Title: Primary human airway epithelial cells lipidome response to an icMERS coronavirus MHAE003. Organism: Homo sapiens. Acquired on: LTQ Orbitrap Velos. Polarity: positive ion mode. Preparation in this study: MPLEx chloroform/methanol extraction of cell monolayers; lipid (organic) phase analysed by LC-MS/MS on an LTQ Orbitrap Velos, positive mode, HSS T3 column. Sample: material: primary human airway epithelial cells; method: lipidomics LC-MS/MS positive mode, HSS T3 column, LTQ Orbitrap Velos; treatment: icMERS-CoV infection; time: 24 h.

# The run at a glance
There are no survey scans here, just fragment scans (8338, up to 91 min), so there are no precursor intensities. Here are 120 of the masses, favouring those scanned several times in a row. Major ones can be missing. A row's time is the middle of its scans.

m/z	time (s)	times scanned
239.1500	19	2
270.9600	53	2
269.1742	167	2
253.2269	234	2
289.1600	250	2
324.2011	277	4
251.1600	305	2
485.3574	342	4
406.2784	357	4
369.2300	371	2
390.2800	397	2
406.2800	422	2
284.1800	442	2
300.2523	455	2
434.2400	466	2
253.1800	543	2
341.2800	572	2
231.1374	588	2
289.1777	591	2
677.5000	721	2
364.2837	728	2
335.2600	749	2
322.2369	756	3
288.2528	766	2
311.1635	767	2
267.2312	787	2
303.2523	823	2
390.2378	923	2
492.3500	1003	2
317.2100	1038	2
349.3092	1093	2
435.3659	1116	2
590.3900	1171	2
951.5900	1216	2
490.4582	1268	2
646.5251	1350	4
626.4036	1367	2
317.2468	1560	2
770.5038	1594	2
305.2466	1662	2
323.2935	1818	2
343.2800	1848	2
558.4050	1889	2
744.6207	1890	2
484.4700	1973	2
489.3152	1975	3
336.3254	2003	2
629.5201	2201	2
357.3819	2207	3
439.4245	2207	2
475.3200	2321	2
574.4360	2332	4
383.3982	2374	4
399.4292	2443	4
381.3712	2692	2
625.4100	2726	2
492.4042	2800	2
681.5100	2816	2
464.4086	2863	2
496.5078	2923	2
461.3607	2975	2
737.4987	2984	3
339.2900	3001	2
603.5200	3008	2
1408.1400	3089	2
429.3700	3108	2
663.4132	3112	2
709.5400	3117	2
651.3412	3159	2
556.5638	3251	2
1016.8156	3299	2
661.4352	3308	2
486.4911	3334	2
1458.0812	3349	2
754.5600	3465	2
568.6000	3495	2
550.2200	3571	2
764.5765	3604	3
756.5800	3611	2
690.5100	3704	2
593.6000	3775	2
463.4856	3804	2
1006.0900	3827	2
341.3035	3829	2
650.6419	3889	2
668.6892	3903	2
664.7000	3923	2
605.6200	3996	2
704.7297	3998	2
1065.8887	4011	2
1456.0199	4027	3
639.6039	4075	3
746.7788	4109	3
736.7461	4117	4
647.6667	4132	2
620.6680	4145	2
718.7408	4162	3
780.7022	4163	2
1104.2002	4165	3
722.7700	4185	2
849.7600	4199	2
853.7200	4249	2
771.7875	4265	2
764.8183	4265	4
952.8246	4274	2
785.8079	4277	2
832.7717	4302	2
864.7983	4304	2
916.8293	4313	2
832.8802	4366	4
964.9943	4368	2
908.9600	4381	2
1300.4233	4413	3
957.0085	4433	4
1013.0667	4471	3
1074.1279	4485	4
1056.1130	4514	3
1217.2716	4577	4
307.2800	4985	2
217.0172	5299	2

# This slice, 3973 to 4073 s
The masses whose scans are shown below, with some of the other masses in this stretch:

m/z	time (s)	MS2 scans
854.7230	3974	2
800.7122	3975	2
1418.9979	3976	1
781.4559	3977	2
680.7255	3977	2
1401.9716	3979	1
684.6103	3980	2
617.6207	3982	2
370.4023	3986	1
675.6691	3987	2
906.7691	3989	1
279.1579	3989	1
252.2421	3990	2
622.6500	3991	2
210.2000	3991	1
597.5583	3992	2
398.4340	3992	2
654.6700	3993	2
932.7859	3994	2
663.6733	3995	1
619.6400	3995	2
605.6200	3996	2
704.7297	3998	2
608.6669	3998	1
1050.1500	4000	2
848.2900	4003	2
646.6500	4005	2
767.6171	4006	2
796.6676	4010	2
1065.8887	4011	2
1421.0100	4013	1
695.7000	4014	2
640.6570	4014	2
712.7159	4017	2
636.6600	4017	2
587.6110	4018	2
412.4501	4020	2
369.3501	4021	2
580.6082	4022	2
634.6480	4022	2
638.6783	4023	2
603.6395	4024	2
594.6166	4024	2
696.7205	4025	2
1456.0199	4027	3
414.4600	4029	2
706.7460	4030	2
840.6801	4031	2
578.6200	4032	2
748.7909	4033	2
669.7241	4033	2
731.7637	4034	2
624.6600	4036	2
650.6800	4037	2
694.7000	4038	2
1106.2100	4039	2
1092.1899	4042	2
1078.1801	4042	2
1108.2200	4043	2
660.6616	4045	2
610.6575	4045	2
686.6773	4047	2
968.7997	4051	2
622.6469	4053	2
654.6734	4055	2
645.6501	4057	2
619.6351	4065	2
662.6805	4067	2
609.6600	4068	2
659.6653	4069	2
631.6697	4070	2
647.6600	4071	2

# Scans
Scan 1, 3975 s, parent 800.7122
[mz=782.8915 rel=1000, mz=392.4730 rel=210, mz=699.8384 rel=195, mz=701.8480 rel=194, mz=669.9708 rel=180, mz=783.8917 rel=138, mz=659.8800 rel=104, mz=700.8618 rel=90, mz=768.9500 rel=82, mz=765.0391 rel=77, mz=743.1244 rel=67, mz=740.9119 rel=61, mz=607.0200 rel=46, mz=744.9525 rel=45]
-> Best ion formula, uncertain: C51H94NO5+. A better scan would help confirm this. Much of the strong signal is not assigned to this ion.

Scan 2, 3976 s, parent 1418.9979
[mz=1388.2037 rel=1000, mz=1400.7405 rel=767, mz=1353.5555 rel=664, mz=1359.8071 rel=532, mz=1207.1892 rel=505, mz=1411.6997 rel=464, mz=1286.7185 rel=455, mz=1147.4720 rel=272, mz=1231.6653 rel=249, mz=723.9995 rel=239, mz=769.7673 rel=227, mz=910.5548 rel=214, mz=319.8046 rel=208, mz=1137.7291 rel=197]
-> Best ion formula, uncertain: C77H146NO17P2+. This ion alone may not settle the call. Much of the strong signal is not assigned to this ion.

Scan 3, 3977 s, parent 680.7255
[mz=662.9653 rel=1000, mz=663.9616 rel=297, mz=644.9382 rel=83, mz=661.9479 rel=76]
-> Reads as inorganic or metal-containing ion. A better scan would help confirm this.

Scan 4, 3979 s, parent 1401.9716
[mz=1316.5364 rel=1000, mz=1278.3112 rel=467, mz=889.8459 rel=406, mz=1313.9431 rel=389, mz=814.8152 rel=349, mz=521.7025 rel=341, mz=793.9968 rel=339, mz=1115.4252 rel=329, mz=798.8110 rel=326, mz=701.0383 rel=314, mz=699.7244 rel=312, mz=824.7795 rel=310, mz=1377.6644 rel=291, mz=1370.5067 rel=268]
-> Best ion formula, uncertain: C77H143O17P2+. This ion alone may not settle the call. Much of the strong signal is not assigned to this ion.

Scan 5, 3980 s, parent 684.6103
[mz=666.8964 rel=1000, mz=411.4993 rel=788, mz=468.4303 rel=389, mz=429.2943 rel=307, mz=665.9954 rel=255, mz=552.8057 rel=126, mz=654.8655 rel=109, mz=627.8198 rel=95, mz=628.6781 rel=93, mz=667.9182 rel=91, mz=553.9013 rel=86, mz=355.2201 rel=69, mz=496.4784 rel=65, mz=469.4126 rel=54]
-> Best ion formula, uncertain: C41H82NO6+.

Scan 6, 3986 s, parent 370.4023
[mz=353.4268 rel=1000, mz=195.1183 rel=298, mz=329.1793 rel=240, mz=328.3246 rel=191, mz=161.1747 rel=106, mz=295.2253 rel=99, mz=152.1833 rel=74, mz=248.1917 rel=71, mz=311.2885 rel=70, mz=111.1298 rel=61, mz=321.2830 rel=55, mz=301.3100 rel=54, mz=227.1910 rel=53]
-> Best ion formula, uncertain: C24H52NO+. A better scan would help confirm this. Much of the strong signal is not assigned to this ion.

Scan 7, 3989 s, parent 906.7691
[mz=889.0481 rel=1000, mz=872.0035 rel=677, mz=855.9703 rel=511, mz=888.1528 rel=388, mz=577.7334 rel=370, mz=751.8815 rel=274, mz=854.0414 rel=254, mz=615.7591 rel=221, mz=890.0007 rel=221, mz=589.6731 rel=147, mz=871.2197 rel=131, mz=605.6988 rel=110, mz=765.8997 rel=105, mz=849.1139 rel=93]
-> Reads as siloxane background ion. A better scan would help confirm this.

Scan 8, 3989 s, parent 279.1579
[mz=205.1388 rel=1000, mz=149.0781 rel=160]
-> The ion is C16H23O4+. A better scan would help confirm this. Much of the strong signal is not assigned to this ion.

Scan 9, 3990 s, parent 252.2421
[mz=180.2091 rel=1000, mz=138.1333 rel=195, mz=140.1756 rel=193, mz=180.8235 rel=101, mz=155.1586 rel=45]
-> The ion is C15H30N3+. A better scan would help confirm this. Much of the strong signal is not assigned to this ion.

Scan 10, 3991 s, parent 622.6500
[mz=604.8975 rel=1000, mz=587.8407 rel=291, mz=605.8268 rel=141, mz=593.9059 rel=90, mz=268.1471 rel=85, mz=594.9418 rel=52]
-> Best ion formula, uncertain: C41H84NO2+. A better scan would help confirm this.

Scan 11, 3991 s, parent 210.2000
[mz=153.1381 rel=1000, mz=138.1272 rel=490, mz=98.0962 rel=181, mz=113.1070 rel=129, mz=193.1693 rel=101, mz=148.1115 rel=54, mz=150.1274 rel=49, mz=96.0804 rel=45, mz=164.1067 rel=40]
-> No confident match or formula.

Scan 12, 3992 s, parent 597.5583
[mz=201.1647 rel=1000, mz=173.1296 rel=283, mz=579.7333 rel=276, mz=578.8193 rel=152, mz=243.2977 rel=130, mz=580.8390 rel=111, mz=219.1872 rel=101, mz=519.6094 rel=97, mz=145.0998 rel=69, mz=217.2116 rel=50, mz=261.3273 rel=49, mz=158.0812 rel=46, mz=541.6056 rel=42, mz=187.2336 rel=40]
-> Tentative formulas, best first: C41H73O2+ 0.09.

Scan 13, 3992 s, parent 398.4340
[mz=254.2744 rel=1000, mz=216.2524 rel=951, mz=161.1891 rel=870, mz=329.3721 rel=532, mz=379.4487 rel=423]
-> Best ion formula, uncertain: C26H56NO+. Much of the strong signal is not assigned to this ion.

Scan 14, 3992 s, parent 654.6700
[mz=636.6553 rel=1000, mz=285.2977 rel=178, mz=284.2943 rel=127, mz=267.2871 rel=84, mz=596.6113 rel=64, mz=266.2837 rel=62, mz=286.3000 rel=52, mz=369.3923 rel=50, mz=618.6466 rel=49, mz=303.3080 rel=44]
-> Reads as inorganic or metal-containing ion. A better scan would help confirm this.

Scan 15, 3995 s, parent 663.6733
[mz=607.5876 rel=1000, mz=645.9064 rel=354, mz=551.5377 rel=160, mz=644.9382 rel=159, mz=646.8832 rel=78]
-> Reads as inorganic or metal-containing ion.

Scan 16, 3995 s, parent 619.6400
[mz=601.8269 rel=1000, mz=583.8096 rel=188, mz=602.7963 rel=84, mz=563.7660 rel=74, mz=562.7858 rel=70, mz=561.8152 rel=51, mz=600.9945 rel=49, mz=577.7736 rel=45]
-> The ion is C42H83O2+. A better scan would help confirm this.

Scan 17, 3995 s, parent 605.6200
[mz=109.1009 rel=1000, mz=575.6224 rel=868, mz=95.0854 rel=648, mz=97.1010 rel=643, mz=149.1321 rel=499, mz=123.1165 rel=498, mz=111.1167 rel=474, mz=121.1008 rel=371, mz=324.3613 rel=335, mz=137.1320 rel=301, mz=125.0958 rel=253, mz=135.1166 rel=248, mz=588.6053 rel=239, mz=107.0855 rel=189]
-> Low-mass fragments fit 149.1321 C11H17+, 137.1320 C10H17+, 135.1166 C10H15+, 123.1165 C9H15+, 121.1008 C9H13+, 111.1167 C8H15+, 109.1009 C8H13+, 107.0855 C8H11+, 97.1010 C7H13+, 95.0854 C7H11+.

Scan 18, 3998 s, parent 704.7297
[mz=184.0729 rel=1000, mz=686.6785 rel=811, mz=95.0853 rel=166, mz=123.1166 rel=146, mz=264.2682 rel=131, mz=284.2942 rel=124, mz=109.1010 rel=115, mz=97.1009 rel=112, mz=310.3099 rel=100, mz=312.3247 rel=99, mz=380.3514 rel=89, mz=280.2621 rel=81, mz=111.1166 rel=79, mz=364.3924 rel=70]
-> Low-mass fragments fit 123.1166 C9H15+, 111.1166 C8H15+, 109.1010 C8H13+, 97.1009 C7H13+, 95.0853 C7H11+.

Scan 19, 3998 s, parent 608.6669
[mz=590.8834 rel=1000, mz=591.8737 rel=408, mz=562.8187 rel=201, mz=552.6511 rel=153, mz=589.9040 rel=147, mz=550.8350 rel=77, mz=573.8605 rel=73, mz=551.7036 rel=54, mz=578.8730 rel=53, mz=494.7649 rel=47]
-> Best ion formula, uncertain: C41H86NO+. A better scan would help confirm this.

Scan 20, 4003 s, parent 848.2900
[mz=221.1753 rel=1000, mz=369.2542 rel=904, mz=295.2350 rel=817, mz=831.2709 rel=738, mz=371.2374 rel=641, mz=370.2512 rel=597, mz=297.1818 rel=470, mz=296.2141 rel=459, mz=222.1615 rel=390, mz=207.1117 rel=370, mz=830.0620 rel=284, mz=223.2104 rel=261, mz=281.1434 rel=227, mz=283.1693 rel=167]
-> Reads as siloxane background ion. A better scan would help confirm this.

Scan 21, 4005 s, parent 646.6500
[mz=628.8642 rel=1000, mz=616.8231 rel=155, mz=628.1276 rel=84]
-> Best ion formula, uncertain: C43H84NO2+. A better scan would help confirm this. Much of the strong signal is not assigned to this ion.

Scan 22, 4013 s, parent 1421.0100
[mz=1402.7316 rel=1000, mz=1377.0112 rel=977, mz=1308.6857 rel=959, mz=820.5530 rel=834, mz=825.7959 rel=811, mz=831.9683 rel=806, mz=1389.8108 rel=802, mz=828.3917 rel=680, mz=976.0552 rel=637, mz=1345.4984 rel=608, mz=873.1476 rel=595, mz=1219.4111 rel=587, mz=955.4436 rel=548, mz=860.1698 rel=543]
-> Best ion formula, uncertain: C77H148NO17P2+. This ion alone may not settle the call. Much of the strong signal is not assigned to this ion.

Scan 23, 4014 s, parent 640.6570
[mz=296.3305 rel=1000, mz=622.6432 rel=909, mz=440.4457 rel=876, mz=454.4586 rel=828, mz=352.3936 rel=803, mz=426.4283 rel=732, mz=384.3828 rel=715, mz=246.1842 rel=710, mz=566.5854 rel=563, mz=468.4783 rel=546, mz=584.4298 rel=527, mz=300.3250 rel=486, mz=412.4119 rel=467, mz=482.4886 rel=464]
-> Best ion formula, uncertain: C41H86NO3+.
Fragment ions: 296.3305 C20H42N+; 300.3250 C19H42NO+; 352.3936 C24H50N+; 384.3828 C24H50NO2+; 412.4119 C26H54NO2+; 426.4283 C27H56NO2+; 440.4457 C28H58NO2+; 454.4586 C29H60NO2+; 468.4783 C30H62NO2+; 482.4886 C31H64NO2+; 566.5854 C37H76NO2+

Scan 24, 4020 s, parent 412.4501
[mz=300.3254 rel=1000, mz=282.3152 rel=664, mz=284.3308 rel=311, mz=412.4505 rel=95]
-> Ion C27H58NO+, likely [M]+ of C27H58NO; structure open.
Fragment ions: 282.3152 C19H40N+; 284.3308 C19H42N+; 300.3254 C19H42NO+; 412.4505 C27H58NO+ precursor

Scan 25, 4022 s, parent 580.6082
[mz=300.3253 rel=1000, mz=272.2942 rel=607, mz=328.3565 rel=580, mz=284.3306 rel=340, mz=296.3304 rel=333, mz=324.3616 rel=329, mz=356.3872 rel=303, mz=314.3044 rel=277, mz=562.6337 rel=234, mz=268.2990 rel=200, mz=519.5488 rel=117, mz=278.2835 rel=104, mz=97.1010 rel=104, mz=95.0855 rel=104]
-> Low-mass fragments fit 97.1010 C7H13+, 95.0855 C7H11+.

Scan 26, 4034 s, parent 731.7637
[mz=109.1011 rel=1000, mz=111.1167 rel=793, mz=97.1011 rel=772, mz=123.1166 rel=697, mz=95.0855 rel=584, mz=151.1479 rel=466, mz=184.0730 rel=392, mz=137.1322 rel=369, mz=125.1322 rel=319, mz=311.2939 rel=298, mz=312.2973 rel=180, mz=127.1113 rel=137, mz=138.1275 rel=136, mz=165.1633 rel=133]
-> Low-mass fragments fit 165.1633 C12H21+, 151.1479 C11H19+, 138.1275 C9H16N+, 137.1322 C10H17+, 125.1322 C9H17+, 123.1166 C9H15+, 111.1167 C8H15+, 109.1011 C8H13+, 97.1011 C7H13+, 95.0855 C7H11+.

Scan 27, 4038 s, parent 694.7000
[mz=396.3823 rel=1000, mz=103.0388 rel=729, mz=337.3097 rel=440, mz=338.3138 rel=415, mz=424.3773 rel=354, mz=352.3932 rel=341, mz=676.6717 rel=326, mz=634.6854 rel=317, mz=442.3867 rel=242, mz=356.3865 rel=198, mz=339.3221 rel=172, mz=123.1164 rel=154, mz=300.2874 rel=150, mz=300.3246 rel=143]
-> Tentatively the lipid Cer 45:0;O2 (C45H91NO3, [M+H]+).
Fragment ions: 103.0388 C4H7O3+; 123.1164 C9H15+; 300.2874 C18H38NO2+; 300.3246 C19H42NO+; 337.3097 C22H41O2+; 352.3932 C24H50N+; 356.3865 C23H50NO+; 396.3823 C25H50NO2+; 634.6854 C43H88NO+

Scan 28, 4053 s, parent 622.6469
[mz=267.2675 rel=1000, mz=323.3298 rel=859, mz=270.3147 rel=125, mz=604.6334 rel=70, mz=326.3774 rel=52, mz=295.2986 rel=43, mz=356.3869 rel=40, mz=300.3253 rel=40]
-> Best ion formula, uncertain: C41H84NO2+.
Fragment ions: 267.2675 C18H35O+; 270.3147 C18H40N+; 295.2986 C20H39O+; 300.3253 C19H42NO+; 323.3298 C22H43O+; 326.3774 C22H48N+; 356.3869 C23H50NO+; 604.6334 C41H82NO+

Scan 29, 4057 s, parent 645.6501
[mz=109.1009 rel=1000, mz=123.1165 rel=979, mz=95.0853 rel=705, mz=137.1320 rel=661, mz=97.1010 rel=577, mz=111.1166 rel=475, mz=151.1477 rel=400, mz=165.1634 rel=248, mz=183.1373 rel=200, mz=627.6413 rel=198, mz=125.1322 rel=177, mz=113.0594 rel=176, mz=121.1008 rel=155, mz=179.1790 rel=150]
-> Best ion formula, uncertain: C44H85O2+.
Fragment ions: 95.0853 C7H11+; 97.1010 C7H13+; 109.1009 C8H13+; 111.1166 C8H15+; 113.0594 C6H9O2+; 121.1008 C9H13+; 123.1165 C9H15+; 125.1322 C9H17+; 137.1320 C10H17+; 151.1477 C11H19+; 165.1634 C12H21+; 179.1790 C13H23+; 183.1373 C11H19O2+; 627.6413 C44H83O+

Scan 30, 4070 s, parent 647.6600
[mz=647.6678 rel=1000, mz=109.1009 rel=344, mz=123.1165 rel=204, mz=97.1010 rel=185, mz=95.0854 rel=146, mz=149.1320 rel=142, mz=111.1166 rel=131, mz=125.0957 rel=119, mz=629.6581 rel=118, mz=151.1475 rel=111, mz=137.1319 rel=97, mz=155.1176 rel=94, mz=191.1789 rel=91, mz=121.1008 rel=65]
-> Low-mass fragments fit 151.1475 C11H19+, 149.1320 C11H17+, 137.1319 C10H17+, 123.1165 C9H15+, 121.1008 C9H13+, 111.1166 C8H15+, 109.1009 C8H13+, 97.1010 C7H13+, 95.0854 C7H11+.

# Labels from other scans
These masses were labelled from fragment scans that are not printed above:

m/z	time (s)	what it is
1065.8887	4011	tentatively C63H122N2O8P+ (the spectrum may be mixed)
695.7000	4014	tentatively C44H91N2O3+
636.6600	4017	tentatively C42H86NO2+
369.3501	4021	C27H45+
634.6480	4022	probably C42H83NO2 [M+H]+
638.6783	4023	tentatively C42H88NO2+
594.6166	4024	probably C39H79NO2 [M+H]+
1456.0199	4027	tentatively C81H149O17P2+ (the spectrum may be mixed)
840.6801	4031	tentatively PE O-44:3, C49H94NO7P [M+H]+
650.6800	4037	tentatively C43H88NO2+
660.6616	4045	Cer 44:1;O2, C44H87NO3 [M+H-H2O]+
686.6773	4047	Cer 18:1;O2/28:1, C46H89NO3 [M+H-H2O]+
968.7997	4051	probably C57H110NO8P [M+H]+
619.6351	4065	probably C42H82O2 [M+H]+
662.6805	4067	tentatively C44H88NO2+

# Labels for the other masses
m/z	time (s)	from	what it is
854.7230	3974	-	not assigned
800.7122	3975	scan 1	tentatively C51H94NO5+ (the spectrum may be mixed)
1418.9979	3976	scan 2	tentatively C77H146NO17P2+ (the spectrum may be mixed)
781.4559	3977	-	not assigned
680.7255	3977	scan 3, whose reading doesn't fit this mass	not assigned
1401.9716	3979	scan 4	tentatively C77H143O17P2+ (the spectrum may be mixed)
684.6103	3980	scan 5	tentatively C41H82NO6+
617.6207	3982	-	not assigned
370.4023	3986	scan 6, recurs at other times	tentatively C24H52NO+ (the spectrum may be mixed) (perhaps background, or a peak's tail)
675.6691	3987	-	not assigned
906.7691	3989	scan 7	probably a siloxane background ion
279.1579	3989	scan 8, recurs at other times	probably C16H23O4+ (the spectrum may be mixed) (perhaps background, or a peak's tail)
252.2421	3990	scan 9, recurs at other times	probably C15H30N3+ (the spectrum may be mixed) (perhaps background, or a peak's tail)
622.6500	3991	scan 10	tentatively C41H84NO2+
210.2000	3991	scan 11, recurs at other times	not assigned (perhaps background, or a peak's tail)
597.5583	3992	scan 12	not assigned
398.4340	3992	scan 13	tentatively C26H56NO+ (the spectrum may be mixed)
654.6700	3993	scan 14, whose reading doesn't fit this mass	not assigned
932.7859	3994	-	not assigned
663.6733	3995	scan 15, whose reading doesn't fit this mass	not assigned
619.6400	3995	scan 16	probably C42H83O2+
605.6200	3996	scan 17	not assigned
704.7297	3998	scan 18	not assigned
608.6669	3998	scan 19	tentatively C41H86NO+
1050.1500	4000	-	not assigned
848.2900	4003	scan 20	probably a siloxane background ion
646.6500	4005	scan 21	tentatively C43H84NO2+ (the spectrum may be mixed)
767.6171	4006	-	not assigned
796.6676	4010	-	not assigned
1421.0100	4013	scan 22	tentatively C77H148NO17P2+ (the spectrum may be mixed)
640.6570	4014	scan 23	tentatively C41H86NO3+
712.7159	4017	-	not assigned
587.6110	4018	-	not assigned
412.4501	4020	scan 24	probably C27H58NO [M]+
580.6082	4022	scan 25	not assigned
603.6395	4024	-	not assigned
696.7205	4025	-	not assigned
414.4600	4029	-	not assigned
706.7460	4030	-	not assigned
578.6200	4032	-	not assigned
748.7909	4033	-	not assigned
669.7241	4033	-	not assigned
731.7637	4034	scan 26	not assigned
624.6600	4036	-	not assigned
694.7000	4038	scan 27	tentatively Cer 45:0;O2, C45H91NO3 [M+H]+
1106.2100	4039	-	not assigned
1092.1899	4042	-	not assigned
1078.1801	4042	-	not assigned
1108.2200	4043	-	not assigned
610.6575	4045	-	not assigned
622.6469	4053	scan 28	tentatively C41H84NO2+
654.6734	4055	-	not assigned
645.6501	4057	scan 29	tentatively C44H85O2+
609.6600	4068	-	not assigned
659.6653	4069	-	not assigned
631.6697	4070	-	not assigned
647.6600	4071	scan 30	not assigned